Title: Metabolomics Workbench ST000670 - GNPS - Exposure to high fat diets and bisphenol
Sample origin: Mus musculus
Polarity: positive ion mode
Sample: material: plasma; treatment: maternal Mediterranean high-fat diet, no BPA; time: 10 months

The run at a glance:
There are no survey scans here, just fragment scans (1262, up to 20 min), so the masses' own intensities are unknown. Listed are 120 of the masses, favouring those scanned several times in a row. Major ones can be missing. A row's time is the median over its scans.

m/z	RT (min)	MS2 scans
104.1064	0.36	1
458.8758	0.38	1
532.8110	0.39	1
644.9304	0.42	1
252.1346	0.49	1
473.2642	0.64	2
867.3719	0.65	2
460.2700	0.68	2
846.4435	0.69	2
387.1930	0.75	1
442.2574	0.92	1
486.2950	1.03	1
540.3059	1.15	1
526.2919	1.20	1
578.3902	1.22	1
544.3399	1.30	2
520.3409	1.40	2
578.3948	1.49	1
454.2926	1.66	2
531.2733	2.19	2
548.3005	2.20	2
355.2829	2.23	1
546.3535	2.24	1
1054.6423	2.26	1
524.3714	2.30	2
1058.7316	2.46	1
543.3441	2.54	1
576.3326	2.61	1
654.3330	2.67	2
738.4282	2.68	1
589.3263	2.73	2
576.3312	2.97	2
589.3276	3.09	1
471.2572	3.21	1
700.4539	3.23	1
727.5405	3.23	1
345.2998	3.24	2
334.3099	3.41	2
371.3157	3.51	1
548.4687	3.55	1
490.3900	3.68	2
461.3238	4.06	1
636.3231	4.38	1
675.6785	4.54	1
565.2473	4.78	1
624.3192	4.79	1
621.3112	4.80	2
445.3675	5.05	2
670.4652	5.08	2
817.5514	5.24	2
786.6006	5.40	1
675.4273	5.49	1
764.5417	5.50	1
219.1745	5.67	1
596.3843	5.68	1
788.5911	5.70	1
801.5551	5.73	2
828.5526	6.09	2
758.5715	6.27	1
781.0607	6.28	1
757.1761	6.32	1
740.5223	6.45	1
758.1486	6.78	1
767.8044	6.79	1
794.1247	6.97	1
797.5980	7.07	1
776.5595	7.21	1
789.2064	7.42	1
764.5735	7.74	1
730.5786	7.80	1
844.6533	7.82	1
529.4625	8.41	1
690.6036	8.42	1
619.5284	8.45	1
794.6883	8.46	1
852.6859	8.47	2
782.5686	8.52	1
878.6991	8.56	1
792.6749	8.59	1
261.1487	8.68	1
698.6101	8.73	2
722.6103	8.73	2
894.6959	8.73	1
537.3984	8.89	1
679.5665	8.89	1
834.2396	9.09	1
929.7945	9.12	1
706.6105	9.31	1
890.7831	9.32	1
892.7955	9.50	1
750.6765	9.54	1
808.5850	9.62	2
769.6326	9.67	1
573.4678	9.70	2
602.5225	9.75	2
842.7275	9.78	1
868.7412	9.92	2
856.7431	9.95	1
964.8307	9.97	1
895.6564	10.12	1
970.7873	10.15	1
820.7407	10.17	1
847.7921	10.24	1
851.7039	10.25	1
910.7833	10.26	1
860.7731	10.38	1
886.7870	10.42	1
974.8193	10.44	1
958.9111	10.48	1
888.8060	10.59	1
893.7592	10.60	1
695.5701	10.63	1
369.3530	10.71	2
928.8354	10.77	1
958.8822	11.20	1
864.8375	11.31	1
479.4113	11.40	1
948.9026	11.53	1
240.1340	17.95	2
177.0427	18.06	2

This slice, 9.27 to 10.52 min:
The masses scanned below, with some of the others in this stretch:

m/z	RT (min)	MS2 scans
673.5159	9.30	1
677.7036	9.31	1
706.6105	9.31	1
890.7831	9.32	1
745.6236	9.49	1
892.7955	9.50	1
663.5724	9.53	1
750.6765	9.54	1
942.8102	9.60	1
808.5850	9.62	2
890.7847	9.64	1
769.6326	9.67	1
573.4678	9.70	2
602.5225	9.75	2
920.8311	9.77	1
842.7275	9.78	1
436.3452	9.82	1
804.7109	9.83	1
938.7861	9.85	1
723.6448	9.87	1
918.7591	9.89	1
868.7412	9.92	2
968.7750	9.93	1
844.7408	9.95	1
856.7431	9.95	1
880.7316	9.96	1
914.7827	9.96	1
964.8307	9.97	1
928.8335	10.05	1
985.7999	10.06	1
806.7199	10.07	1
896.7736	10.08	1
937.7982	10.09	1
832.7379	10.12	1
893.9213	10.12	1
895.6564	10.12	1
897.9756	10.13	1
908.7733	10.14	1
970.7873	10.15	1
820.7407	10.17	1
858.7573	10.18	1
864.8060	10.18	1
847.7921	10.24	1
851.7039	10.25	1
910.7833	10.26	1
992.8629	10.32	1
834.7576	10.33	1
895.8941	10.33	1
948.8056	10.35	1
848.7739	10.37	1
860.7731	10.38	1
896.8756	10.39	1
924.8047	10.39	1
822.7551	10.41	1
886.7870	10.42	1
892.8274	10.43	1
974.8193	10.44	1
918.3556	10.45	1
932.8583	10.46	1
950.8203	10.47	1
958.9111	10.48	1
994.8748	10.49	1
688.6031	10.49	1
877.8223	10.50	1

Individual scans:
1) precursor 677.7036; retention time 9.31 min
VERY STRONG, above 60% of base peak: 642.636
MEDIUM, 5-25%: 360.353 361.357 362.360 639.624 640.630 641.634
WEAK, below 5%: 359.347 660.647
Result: Likely inorganic or metal-containing ion. Estimated probability 0.80.

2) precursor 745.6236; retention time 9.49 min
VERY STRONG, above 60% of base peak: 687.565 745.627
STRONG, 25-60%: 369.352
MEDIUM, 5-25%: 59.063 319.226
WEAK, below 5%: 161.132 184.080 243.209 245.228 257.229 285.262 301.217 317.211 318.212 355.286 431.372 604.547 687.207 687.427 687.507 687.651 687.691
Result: Tentative composition C49H86KO2+.

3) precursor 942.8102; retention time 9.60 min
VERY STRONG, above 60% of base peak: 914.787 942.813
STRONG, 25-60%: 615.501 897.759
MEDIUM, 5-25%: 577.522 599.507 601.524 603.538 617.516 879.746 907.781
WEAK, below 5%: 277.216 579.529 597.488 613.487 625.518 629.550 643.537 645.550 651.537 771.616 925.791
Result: Tentative composition C57H109NNaO7+. Another ion of the same compound would help confirm this. Estimated probability 0.62.
Peak formulas, by exact mass: 942.813: precursor; 925.791: C57H106NaO7+ (NH3 lost); 914.787: C55H105NNaO7+ (C2H4 lost); 897.759: C55H102NaO7+ (C2H7N lost); 625.518: C39H70NaO4+; 615.501: C37H68NaO5+; 613.487: C37H66NaO5+; 601.524: C39H69O4+; 599.507: C37H68NaO4+; 597.488: C37H66NaO4+

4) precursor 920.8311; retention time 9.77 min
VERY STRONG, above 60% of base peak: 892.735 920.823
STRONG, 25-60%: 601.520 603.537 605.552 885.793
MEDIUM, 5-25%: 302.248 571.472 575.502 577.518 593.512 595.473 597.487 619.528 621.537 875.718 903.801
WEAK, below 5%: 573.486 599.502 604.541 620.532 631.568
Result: The ion is C57H110NO7+. Estimated probability 0.96. Class: Glycerolipids. A better scan would help confirm this.
Peak formulas, by exact mass: 920.823: precursor; 903.801: C57H107O7+ (NH3 lost); 885.793: C57H105O6+ (H2O + NH3 lost); 631.568: C41H75O4+; 619.528: C39H71O5+; 605.552: C39H73O4+; 603.537: C39H71O4+; 593.512: C37H69O5+; 577.518: C37H69O4+; 575.502: C37H67O4+; 302.248: C20H32NO+

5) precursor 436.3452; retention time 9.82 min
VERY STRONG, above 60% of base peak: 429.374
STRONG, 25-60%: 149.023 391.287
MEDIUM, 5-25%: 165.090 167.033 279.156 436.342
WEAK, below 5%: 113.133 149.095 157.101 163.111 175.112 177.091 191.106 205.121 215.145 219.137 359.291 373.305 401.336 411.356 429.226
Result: Tentative composition C26H46NO4+. Some main peaks are unassigned, so the spectrum may be mixed.

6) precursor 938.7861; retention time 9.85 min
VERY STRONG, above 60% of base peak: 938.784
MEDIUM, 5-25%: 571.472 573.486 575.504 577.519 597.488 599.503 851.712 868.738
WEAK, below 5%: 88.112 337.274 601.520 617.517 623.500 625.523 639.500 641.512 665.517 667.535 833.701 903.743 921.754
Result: Precursor loses NH3 to 921.754. Small ions: 88.112 C5H14N+.

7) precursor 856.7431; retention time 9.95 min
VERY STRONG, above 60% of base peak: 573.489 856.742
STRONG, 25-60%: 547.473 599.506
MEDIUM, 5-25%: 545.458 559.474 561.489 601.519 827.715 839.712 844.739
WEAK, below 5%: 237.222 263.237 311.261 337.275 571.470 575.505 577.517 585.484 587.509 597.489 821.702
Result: The ion is C54H98NO6+. Estimated probability 0.99. Class: Glycerolipids.
Peak formulas, by exact mass: 856.742: precursor; 839.712: C54H95O6+ (NH3 lost); 827.715: C53H95O6+ (CH3N lost); 601.519: C39H69O4+; 599.506: C39H67O4+; 597.489: C39H65O4+; 573.489: C37H65O4+; 561.489: C36H65O4+; 559.474: C36H63O4+; 547.473: C35H63O4+; 545.458: C35H61O4+

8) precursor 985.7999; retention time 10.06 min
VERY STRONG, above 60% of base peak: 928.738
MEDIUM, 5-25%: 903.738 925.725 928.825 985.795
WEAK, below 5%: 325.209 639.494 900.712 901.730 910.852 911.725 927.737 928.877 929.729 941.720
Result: Tentative composition C63H105N2O6+. Another ion of the same compound would help confirm this. Estimated probability 0.53.
Peak formulas, by exact mass: 985.795: precursor; 928.738: C60H98NO6+ (C3H7N lost); 925.725: C61H97O6+ (C2H8N2 lost); 911.725: C59H95N2O5+ (C4H10O lost); 903.738: C61H95N2O3+

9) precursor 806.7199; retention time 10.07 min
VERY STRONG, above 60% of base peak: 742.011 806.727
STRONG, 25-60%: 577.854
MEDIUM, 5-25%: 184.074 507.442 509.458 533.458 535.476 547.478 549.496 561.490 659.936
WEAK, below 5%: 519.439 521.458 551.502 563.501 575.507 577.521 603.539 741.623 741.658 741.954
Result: Tentative composition C50H96NO6+.

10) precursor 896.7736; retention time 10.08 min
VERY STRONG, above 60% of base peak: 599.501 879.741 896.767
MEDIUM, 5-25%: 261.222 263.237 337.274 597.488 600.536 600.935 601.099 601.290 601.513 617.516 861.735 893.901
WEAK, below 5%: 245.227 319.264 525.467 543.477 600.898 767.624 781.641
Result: The ion is C57H102NO6+. Estimated probability 1.00. Class: Glycerolipids.
Peak formulas, by exact mass: 896.767: precursor; 879.741: C57H99O6+ (NH3 lost); 861.735: C57H97O5+ (H2O + NH3 lost); 617.516: C39H69O5+; 600.536: C39H70NO3+; 599.501: C39H67O4+; 597.488: C39H65O4+; 525.467: C36H61O2+; 337.274: C21H37O3+; 319.264: C21H35O2+; 263.237: C18H31O+; 261.222: C18H29O+; 245.227: C18H29+

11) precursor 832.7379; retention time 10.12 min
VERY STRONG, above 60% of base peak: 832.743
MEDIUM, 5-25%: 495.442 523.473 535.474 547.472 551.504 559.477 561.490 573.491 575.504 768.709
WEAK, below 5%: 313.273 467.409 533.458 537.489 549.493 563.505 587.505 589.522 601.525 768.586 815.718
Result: The ion is C52H98NO6+. Estimated probability 0.99. Class: Glycerolipids.
Peak formulas, by exact mass: 832.743: precursor; 815.718: C52H95O6+ (NH3 lost); 768.709: C47H94NO6+ (C5H4 lost); 601.525: C39H69O4+; 589.522: C38H69O4+; 587.505: C38H67O4+; 575.504: C37H67O4+; 573.491: C37H65O4+; 563.505: C36H67O4+; 561.490: C36H65O4+; 559.477: C36H63O4+; 551.504: C35H67O4+; 549.493: C35H65O4+; 547.472: C35H63O4+; 537.489: C34H65O4+; 535.474: C34H63O4+; 533.458: C34H61O4+; 523.473: C33H63O4+; 495.442: C31H59O4+; 467.409: C29H55O4+; 313.273: C19H37O3+

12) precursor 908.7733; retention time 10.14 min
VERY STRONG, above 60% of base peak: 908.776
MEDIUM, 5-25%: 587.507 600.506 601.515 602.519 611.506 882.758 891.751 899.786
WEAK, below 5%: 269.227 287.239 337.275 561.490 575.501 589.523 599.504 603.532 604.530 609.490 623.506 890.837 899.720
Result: The ion is C58H102NO6+. Estimated probability 0.94. Class: Glycerolipids.
Peak formulas, by exact mass: 908.776: precursor; 891.751: C58H99O6+ (NH3 lost); 882.758: C56H100NO6+ (C2H2 lost); 623.506: C41H67O4+; 611.506: C40H67O4+; 609.490: C40H65O4+; 604.530: C38H70NO4+; 603.532: C39H71O4+; 602.519: C38H68NO4+; 599.504: C39H67O4+; 589.523: C38H69O4+; 587.507: C38H67O4+; 575.501: C37H67O4+; 561.490: C36H65O4+; 337.275: C21H37O3+; 287.239: C20H31O+; 269.227: C20H29+

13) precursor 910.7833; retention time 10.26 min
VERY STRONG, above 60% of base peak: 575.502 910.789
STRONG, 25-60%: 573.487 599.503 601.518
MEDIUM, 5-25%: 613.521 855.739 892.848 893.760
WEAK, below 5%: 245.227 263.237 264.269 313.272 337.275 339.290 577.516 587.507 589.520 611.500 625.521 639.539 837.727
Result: triacylglycerol; TG 55:6; C58H100O6; [M+NH4]+.
Peak formulas, by exact mass: 910.789: precursor; 893.760: C58H101O6+ (NH3 lost); 855.739: C55H99O6+ (C3H5N lost); 613.521: C40H69O4+; 601.518: C39H69O4+; 599.503: C39H67O4+; 577.516: C37H69O4+; 575.502: C37H67O4+; 573.487: C37H65O4+; 263.237: C18H31O+

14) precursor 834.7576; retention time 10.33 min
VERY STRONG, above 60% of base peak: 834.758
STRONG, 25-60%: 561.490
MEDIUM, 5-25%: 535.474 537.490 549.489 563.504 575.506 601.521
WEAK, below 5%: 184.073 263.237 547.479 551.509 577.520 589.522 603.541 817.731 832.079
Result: [M+NH4]+ of TG 49:2, C52H96O6 (rule-based lipid annotation). Only the total of carbons and double bonds is known.
Peak formulas, by exact mass: 834.758: precursor; 817.731: C52H97O6+ (NH3 lost); 589.522: C38H69O4+; 577.520: C37H69O4+; 575.506: C37H67O4+; 563.504: C36H67O4+; 561.490: C36H65O4+; 549.489: C35H65O4+; 537.490: C34H65O4+; 535.474: C34H63O4+; 263.237: C18H31O+

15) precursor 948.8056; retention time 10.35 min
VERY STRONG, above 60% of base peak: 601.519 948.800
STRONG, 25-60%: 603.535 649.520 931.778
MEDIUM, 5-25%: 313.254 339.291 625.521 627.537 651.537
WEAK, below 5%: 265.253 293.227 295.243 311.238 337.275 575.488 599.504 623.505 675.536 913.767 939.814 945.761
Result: Level 3: TG 58:8 | C61H102O6 | [M+NH4]+.
Peak formulas, by exact mass: 948.800: precursor; 931.778: C61H103O6+ (NH3 lost); 913.767: C61H101O5+ (H2O + NH3 lost); 651.537: C43H71O4+; 649.520: C43H69O4+; 627.537: C41H71O4+; 625.521: C41H69O4+; 603.535: C39H71O4+; 601.519: C39H69O4+; 339.291: C21H39O3+; 313.254: C22H33O+; 311.238: C22H31O+; 295.243: C22H31+

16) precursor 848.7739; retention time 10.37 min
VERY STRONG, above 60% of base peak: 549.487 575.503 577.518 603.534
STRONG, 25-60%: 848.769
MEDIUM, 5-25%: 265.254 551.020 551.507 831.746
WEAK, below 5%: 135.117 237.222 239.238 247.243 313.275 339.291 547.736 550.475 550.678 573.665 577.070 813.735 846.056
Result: [M+NH4]+ of TG 50:2, C53H98O6 (rule-based lipid annotation). Only the total of carbons and double bonds is known.
Peak formulas, by exact mass: 848.769: precursor; 831.746: C53H99O6+ (NH3 lost); 603.534: C39H71O4+; 577.518: C37H69O4+; 575.503: C37H67O4+; 551.507: C35H67O4+; 549.487: C35H65O4+; 265.254: C18H33O+

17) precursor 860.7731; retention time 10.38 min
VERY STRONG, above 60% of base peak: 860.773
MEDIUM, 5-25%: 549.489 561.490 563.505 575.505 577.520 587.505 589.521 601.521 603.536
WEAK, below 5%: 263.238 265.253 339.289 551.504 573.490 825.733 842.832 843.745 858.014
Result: Lipid: TG 51:3 (C54H98O6, [M+NH4]+).
Peak formulas, by exact mass: 860.773: precursor; 843.745: C54H99O6+ (NH3 lost); 603.536: C39H71O4+; 601.521: C39H69O4+; 589.521: C38H69O4+; 587.505: C38H67O4+; 577.520: C37H69O4+; 575.505: C37H67O4+; 573.490: C37H65O4+; 563.505: C36H67O4+; 561.490: C36H65O4+; 549.489: C35H65O4+

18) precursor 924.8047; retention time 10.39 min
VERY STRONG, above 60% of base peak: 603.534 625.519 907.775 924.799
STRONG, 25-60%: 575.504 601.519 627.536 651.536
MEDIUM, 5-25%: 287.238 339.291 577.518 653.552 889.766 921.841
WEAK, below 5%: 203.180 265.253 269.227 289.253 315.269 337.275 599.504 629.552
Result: Lipid: TG 56:6 (C59H102O6, [M+NH4]+).
Peak formulas, by exact mass: 924.799: precursor; 907.775: C59H103O6+ (NH3 lost); 889.766: C59H101O5+ (H2O + NH3 lost); 653.552: C43H73O4+; 651.536: C43H71O4+; 627.536: C41H71O4+; 625.519: C41H69O4+; 603.534: C39H71O4+; 601.519: C39H69O4+; 599.504: C39H67O4+; 577.518: C37H69O4+; 575.504: C37H67O4+; 339.291: C21H39O3+; 337.275: C21H37O3+; 315.269: C22H35O+; 287.238: C20H31O+; 269.227: C20H29+; 265.253: C18H33O+; 203.180: C15H23+

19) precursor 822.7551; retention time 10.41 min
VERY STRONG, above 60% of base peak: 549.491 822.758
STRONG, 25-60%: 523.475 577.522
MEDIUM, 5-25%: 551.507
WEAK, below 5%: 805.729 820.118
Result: Level 3: TG 48:1 | C51H96O6 | [M+NH4]+.
Peak formulas, by exact mass: 822.758: precursor; 577.522: C37H69O4+; 551.507: C35H67O4+; 549.491: C35H65O4+; 523.475: C33H63O4+

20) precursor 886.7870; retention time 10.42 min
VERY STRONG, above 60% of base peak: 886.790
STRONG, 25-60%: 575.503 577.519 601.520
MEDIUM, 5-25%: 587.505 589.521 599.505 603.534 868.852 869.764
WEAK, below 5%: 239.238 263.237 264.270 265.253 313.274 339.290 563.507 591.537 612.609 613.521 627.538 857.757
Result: triacylglycerol; TG 53:4; C56H100O6; [M+NH4]+.
Peak formulas, by exact mass: 886.790: precursor; 869.764: C56H101O6+ (NH3 lost); 613.521: C40H69O4+; 603.534: C39H71O4+; 601.520: C39H69O4+; 599.505: C39H67O4+; 591.537: C38H71O4+; 589.521: C38H69O4+; 587.505: C38H67O4+; 577.519: C37H69O4+; 575.503: C37H67O4+; 563.507: C36H67O4+; 339.290: C21H39O3+; 265.253: C18H33O+; 263.237: C18H31O+

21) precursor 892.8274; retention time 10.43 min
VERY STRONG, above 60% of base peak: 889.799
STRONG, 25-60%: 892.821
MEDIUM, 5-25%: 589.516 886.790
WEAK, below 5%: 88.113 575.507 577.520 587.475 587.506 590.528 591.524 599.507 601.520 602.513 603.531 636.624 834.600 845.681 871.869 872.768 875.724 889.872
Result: Tentative composition C56H110NO6+. A better scan would help confirm this. Some main peaks are unassigned, so the spectrum may be mixed.

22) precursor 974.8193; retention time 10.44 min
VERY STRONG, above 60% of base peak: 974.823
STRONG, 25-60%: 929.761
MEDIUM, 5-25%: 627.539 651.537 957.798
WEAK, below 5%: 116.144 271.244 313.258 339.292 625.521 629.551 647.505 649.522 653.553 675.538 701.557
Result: Tentative composition C63H108NO6+.
Peak formulas, by exact mass: 974.823: precursor; 957.798: C63H105O6+ (NH3 lost); 929.761: C61H101O6+ (C2H7N lost); 675.538: C45H71O4+; 653.553: C43H73O4+; 651.537: C43H71O4+; 629.551: C41H73O4+; 627.539: C41H71O4+; 625.521: C41H69O4+; 339.292: C21H39O3+

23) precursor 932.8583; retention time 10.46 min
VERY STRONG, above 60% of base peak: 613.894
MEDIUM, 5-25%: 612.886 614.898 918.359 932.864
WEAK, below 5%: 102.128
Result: Tentative composition C59H114NO6+. A better scan would help confirm this. Some main peaks are unassigned, so the spectrum may be mixed.

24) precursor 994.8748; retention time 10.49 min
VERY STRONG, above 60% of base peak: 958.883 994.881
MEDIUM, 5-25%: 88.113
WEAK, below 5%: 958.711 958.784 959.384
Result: Tentative composition C64H116NO6+.

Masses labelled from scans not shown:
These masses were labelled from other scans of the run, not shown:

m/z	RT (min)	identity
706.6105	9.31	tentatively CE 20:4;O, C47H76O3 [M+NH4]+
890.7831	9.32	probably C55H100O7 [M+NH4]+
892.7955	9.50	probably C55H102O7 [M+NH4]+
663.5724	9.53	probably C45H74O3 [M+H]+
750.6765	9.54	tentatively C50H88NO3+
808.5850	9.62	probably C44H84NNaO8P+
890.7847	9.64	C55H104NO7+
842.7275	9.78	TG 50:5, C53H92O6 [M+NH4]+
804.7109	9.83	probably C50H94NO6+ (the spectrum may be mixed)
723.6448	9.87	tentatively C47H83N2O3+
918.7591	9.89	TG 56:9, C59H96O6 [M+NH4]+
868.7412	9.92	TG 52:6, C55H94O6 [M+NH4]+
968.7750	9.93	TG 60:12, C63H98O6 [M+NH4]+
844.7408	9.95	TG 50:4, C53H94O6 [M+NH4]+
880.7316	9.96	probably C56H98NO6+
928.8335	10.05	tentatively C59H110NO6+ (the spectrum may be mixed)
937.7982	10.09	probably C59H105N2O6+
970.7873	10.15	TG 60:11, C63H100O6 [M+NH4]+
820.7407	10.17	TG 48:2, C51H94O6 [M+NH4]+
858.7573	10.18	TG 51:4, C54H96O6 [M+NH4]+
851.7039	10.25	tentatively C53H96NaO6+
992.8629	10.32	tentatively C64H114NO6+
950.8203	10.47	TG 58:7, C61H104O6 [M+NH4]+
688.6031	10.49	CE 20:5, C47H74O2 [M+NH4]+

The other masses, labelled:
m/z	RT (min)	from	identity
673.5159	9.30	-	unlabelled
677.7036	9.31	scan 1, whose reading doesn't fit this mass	unlabelled
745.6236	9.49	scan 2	tentatively C49H86KO2+
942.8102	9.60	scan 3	tentatively C57H109NNaO7+
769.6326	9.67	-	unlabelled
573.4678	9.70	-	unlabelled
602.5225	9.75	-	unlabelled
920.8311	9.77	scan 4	probably C57H110NO7+
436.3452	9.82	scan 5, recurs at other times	tentatively C26H46NO4+ (the spectrum may be mixed) (perhaps background, or a peak's tail)
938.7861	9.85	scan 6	unlabelled
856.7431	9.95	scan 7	C54H98NO6+
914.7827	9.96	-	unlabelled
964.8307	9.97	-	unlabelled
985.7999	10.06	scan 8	tentatively C63H105N2O6+
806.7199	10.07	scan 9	tentatively C50H96NO6+
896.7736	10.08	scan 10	C57H102NO6+
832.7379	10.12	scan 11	C52H98NO6+
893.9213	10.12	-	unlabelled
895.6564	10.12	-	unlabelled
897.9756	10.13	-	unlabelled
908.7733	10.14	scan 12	C58H102NO6+
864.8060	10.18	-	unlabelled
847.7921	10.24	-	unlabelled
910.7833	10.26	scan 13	TG 55:6, C58H100O6 [M+NH4]+
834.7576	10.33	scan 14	TG 49:2, C52H96O6 [M+NH4]+
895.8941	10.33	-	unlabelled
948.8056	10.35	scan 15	TG 58:8, C61H102O6 [M+NH4]+
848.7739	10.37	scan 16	TG 50:2, C53H98O6 [M+NH4]+
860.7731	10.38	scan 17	TG 51:3, C54H98O6 [M+NH4]+
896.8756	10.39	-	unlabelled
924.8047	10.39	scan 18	TG 56:6, C59H102O6 [M+NH4]+
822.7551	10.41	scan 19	TG 48:1, C51H96O6 [M+NH4]+
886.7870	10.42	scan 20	TG 53:4, C56H100O6 [M+NH4]+
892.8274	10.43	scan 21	tentatively C56H110NO6+ (the spectrum may be mixed)
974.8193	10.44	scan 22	tentatively C63H108NO6+
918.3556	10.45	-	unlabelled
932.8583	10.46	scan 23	tentatively C59H114NO6+ (the spectrum may be mixed)
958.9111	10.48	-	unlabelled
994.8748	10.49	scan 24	tentatively C64H116NO6+
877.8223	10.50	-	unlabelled